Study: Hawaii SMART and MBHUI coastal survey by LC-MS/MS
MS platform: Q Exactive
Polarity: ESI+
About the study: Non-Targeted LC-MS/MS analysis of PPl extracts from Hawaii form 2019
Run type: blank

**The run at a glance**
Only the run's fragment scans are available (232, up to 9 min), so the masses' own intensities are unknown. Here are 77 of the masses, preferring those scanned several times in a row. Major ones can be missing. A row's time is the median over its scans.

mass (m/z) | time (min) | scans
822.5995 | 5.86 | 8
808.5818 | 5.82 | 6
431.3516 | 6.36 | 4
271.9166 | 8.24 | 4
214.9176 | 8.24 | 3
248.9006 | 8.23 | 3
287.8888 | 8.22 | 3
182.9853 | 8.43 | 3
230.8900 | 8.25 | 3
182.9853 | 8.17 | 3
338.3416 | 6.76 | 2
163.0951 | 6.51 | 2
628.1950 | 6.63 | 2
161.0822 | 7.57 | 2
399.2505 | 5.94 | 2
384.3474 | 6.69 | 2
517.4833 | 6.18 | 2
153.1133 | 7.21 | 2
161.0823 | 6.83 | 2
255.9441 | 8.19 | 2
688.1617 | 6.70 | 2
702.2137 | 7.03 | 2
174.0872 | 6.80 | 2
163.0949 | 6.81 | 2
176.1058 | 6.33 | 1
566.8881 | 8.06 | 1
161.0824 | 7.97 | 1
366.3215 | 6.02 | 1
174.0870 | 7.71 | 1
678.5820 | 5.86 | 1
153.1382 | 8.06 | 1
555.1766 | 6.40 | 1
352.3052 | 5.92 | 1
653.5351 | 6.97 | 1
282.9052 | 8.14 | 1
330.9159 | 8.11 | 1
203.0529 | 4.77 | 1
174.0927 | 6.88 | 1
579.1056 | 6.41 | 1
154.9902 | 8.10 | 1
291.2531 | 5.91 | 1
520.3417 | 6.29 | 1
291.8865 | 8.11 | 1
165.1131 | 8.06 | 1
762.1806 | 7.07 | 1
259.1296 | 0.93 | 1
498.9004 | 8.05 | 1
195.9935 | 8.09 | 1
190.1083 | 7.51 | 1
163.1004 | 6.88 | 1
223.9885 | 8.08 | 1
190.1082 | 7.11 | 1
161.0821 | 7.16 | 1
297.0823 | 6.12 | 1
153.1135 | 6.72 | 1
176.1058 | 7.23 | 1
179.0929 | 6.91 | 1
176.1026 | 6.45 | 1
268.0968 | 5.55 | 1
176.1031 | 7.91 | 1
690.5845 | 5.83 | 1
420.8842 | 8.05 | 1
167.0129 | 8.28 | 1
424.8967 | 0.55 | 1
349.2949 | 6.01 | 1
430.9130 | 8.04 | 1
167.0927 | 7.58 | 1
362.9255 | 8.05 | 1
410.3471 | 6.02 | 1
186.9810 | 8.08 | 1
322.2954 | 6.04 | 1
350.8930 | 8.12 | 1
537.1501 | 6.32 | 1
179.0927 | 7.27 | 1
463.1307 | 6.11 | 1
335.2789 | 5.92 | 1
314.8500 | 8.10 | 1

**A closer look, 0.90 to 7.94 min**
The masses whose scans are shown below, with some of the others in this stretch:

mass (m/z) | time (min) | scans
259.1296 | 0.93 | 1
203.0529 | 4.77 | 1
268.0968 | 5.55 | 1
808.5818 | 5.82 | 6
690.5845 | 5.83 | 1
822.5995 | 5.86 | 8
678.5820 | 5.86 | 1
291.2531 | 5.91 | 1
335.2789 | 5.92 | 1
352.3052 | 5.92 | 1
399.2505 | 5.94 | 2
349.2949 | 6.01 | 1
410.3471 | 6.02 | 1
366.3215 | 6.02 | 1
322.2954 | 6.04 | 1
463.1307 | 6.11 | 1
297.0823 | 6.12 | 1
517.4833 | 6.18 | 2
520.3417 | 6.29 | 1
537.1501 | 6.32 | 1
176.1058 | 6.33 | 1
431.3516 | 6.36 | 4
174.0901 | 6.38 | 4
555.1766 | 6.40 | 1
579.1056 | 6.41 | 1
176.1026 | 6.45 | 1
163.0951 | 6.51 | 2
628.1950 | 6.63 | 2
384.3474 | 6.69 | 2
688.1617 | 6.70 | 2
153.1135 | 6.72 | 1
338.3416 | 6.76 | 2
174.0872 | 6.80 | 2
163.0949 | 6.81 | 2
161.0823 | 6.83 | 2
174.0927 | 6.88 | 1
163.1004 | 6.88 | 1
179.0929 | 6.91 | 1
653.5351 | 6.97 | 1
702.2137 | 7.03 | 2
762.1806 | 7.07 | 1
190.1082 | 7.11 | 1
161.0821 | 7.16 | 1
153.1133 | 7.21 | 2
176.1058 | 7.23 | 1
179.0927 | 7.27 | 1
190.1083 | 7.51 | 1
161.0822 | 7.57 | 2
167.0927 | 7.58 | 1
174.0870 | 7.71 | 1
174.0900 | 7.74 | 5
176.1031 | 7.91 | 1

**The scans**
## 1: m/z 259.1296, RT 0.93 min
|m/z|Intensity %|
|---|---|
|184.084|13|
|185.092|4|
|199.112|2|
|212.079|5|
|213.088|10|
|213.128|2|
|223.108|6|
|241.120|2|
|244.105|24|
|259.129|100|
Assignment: Ion C11H19N2O5+, likely [M+H]+ of C11H18N2O5; structure open.
Possible structures for C11H18N2O5 [M+H]+ (probability):
  aplysiapalythine C, CN=C1CC(O)(CO)CC(NCC(=O)O)=C1OC, p=29%
  COC1=C(NC=C(O)CO)CC(O)(CO)CC1=N (in silico), p=6%
  not listed, p=65%

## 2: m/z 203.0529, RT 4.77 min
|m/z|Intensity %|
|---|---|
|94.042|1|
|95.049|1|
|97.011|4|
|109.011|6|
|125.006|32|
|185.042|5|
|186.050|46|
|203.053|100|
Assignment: [M+H]+ of C12H10OS; best candidate, uncertain: Diphenylsulfoxide, [O-][S+](c1ccccc1)c1ccccc1. Class: Benzene and substituted derivatives.
Possible structures for C12H10OS [M+H]+ (probability):
  Diphenylsulfoxide, [O-][S+](c1ccccc1)c1ccccc1, p=66%
  not listed, p=34%

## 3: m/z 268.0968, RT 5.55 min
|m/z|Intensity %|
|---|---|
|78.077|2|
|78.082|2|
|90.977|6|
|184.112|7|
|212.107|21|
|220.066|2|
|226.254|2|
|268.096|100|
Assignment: Ion formula probably C16H14NO3+.

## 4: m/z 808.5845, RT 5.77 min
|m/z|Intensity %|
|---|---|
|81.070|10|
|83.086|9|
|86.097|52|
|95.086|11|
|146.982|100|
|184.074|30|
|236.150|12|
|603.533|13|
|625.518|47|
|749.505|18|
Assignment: Ion C44H84NNaO8P+, likely [M+Na]+ of C44H84NO8P; structure open.

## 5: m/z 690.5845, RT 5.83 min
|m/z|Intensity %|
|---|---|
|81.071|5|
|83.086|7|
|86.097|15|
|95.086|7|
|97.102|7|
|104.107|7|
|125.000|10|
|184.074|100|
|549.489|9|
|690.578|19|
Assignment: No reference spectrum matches. No formula scored well. Low-mass fragments fit 104.107 C5H14NO+, 97.102 C7H13+, 95.086 C7H11+, 86.097 C5H12N+, 83.086 C6H11+.

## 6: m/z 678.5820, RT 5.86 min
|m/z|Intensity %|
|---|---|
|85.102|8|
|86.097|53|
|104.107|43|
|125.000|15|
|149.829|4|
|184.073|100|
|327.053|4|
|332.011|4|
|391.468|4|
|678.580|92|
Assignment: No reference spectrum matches. No formula scored well. Low-mass fragments fit 104.107 C5H14NO+, 86.097 C5H12N+, 85.102 C6H13+.

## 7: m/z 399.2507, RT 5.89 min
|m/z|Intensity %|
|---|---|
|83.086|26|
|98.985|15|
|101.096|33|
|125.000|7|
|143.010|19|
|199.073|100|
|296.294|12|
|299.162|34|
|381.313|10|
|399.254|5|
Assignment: Likely Tri(butoxyethyl)phosphate, CCCCOCCOP(=O)(OCCOCCCC)OCCOCCCC (C18H39O7P, [M+H]+).
Possible structures for C18H39O7P [M+H]+ (probability):
  Tri(butoxyethyl)phosphate, CCCCOCCOP(=O)(OCCOCCCC)OCCOCCCC, p=89%
  not listed, p=11%

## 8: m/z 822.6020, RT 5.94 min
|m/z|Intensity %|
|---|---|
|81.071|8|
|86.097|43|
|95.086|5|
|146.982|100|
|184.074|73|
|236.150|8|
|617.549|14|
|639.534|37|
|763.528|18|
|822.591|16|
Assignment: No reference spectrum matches. No formula scored well. Low-mass fragments fit 95.086 C7H11+, 86.097 C5H12N+, 81.071 C6H9+.

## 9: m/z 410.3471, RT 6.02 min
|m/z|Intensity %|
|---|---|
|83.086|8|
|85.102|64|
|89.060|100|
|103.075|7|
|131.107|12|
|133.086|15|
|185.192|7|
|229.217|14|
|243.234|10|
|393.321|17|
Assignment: [M+NH4]+ of C21H44O6; a weak lead is 2-[2-[2-[2-(2-undecoxyethoxy)ethoxy]ethoxy]ethoxy]ethanol, CCCCCCCCCCCOCCOCCOCCOCCOCCO or something close to it. Class: Organooxygen compounds.

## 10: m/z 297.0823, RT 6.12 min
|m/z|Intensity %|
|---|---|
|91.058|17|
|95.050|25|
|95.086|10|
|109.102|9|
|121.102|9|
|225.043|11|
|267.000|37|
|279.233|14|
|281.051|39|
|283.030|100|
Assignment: Likely iron adduct ion: FeC10H25O4S+.

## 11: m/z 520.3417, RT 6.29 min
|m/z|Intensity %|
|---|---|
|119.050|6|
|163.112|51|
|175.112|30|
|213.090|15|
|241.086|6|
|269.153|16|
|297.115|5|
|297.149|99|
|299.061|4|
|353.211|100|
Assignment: Ion C33H46NO4+, likely [M+NH4]+ of C33H42O4; structure open.

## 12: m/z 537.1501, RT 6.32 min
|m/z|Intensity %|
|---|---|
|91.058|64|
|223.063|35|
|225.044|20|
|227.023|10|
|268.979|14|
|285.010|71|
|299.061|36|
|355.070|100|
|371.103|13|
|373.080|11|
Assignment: Likely siloxane background ion.

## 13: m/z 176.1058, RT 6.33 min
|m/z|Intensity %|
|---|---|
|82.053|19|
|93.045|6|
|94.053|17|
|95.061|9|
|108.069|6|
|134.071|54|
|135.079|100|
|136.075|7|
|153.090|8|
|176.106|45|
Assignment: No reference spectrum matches. No formula scored well. Low-mass fragments fit 134.071 C7H8N3+.

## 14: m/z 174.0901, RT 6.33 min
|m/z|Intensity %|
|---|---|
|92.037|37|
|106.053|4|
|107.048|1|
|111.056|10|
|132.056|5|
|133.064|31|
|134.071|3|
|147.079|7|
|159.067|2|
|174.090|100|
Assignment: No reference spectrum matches. No formula scored well. Precursor loses HCN to 147.079.

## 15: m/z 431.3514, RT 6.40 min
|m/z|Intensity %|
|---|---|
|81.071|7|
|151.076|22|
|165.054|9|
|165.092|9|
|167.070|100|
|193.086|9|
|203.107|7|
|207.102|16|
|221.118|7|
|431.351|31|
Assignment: Ion C28H47O3+, likely [M+H]+ of C28H46O3; structure open.
Possible structures for C28H46O3 [M+H]+ (probability):
  CC(=CCC1=C(O)C(C)=C(C)C(=O)C1=O)CCCC(C)CCCC(C)CCCC(C)C, p=25%
  CC1=C(C)C2=C(CCC(C)(CCCC(C)CCCC(C)CCCC(C)C)O2)C(=O)C1=O, p=19%
  2-hexadecyl-2,7,8-trimethyl-3,4-dihydrochromene-5,6-dione, CCCCCCCCCCCCCCCCC1(C)CCC2=C(O1)C(C)=C(C)C(=O)C2=O, p=3%
  not listed, p=53%

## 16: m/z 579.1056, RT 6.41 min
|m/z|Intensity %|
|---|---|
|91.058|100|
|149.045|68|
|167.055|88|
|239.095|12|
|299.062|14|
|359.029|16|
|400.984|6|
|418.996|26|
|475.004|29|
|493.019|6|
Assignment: Likely siloxane background ion.

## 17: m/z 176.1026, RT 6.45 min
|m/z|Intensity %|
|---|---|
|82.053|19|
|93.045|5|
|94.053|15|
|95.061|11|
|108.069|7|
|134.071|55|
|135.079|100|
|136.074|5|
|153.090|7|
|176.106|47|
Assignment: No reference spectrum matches. No formula scored well.

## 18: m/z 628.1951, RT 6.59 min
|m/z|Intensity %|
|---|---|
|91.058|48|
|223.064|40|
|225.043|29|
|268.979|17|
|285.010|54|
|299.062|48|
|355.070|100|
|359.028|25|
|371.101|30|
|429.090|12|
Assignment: Likely siloxane background ion.

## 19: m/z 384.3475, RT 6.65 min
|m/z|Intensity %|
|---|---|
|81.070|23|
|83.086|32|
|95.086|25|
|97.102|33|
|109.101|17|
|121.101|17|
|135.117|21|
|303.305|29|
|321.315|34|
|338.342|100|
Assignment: Ion C23H46NO3+, likely [M+H]+ of C23H45NO3; structure open.
Possible structures for C23H45NO3 [M+H]+ (probability):
  23-amino-23-oxotricosanoic acid, NC(=O)CCCCCCCCCCCCCCCCCCCCCC(=O)O, p=14%
  not listed, p=86%

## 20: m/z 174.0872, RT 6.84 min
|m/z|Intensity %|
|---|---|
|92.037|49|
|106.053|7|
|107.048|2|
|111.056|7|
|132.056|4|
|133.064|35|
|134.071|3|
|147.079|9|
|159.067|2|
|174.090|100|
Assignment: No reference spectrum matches. No formula scored well. Low-mass fragments fit 111.056 C5H7N2O+.

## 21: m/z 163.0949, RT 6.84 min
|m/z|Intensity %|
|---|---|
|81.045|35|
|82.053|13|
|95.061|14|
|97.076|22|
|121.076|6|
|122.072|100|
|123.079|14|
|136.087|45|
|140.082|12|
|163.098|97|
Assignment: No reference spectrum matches. No formula scored well. Low-mass fragments fit 97.076 C5H9N2+, 95.061 C5H7N2+, 81.045 C4H5N2+.

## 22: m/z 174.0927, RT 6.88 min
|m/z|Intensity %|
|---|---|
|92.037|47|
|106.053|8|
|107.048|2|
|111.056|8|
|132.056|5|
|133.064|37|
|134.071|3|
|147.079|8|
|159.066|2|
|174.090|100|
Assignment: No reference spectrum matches. No formula scored well.

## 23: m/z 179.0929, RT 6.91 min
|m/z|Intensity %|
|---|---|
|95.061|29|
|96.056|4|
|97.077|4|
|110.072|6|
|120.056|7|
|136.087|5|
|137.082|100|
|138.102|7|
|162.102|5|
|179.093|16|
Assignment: Ion C8H11N4O+, likely [M+H]+ of C8H10N4O; structure open.
Possible structures for C8H10N4O [M+H]+ (probability):
  N-[(Z)-1-pyrazin-2-ylethylideneamino]acetamide, CC(=O)NN=C(C)c1cnccn1, p=11%
  not listed, p=89%

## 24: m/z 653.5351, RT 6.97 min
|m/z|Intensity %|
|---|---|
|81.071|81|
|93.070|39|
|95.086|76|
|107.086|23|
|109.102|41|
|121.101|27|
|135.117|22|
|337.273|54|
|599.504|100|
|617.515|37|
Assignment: Ion formula probably C39H73O7+.

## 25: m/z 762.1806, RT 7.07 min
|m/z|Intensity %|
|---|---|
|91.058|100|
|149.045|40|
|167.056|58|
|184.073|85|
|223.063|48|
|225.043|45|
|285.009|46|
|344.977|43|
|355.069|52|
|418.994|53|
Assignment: Likely siloxane background ion.

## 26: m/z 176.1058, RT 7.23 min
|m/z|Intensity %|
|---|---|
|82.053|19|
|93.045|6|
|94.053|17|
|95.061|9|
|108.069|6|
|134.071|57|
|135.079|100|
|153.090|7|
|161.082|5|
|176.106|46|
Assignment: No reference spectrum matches. No formula scored well. Low-mass fragments fit 134.071 C7H8N3+.

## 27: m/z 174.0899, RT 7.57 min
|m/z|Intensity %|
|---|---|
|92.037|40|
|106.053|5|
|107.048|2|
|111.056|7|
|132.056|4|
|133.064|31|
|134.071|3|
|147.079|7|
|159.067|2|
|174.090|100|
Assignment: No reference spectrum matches. No formula scored well. Precursor loses HCN to 147.079. Low-mass fragments fit 134.071 C7H8N3+, 132.056 C7H6N3+.

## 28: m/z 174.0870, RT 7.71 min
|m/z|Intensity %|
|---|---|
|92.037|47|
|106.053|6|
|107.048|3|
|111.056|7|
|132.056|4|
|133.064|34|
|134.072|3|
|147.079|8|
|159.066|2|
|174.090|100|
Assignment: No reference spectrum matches. No formula scored well. Low-mass fragments fit 111.056 C5H7N2O+.

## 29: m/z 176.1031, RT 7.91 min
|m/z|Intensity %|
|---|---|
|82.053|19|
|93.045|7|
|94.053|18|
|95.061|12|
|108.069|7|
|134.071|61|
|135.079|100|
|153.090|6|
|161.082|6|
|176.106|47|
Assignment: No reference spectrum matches. No formula scored well.

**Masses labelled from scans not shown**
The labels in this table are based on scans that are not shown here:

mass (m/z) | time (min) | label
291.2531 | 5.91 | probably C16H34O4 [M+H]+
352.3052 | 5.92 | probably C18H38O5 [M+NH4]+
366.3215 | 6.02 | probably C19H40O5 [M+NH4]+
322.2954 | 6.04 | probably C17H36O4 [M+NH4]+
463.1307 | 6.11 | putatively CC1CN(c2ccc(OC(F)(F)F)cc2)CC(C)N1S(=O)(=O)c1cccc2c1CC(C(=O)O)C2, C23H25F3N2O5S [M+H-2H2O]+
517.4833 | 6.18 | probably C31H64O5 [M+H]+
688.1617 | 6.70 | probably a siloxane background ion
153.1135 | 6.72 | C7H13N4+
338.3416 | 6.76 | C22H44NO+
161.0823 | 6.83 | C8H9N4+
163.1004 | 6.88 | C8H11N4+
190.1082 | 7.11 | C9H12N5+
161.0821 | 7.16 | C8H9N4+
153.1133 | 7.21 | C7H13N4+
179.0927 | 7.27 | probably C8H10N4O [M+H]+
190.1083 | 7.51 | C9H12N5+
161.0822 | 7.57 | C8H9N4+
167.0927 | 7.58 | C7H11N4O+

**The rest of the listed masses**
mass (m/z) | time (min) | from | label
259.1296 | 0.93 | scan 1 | probably C11H18N2O5 [M+H]+
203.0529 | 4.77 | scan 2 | tentatively Diphenylsulfoxide, C12H10OS [M+H]+, usually a lab contaminant
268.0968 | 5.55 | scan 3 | tentatively C16H14NO3+
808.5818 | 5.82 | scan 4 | probably C44H84NO8P [M+Na]+
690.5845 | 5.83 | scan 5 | unlabelled
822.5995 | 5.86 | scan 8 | unlabelled
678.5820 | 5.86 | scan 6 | unlabelled
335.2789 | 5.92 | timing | probably [M+H]+ of the molecule that gives 352.3052 (C18H38O5)
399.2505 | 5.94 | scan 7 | likely Tri(butoxyethyl)phosphate, C18H39O7P [M+H]+, usually a lab contaminant
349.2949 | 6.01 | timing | probably [M+H]+ of the molecule that gives 366.3215 (C19H40O5)
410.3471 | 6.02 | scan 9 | tentatively 2-[2-[2-[2-(2-undecoxyethoxy)ethoxy]ethoxy]ethoxy]ethanol or an isomer, C21H44O6 [M+NH4]+, usually a lab contaminant
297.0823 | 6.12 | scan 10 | probably an iron adduct ion
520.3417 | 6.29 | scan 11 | probably C33H42O4 [M+NH4]+
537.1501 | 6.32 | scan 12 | probably a siloxane background ion
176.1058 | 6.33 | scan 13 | unlabelled
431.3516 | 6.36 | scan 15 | probably C28H46O3 [M+H]+
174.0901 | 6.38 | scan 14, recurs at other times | unlabelled (perhaps background, or a peak's tail)
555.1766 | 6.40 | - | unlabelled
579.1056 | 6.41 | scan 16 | probably a siloxane background ion
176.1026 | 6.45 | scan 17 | unlabelled
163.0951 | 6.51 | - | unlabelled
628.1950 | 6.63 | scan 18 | probably a siloxane background ion
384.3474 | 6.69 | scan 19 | probably C23H45NO3 [M+H]+
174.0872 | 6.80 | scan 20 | unlabelled
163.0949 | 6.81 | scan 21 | unlabelled
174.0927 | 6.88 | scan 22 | unlabelled
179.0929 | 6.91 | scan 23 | probably C8H10N4O [M+H]+
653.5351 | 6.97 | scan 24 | tentatively C39H73O7+
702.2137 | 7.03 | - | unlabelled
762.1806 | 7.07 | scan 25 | probably a siloxane background ion
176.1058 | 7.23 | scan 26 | unlabelled
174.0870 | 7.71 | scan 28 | unlabelled
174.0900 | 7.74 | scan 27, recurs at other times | unlabelled (perhaps background, or a peak's tail)
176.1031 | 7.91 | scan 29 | unlabelled

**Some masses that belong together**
- At 5.92 min, 2 masses probably come from one molecule, C18H38O5: 352.3052 [M+NH4]+ and 335.2789 [M+H]+.
- At 6.02 min, 2 masses probably come from one molecule, C19H40O5: 366.3215 [M+NH4]+ and 349.2949 [M+H]+.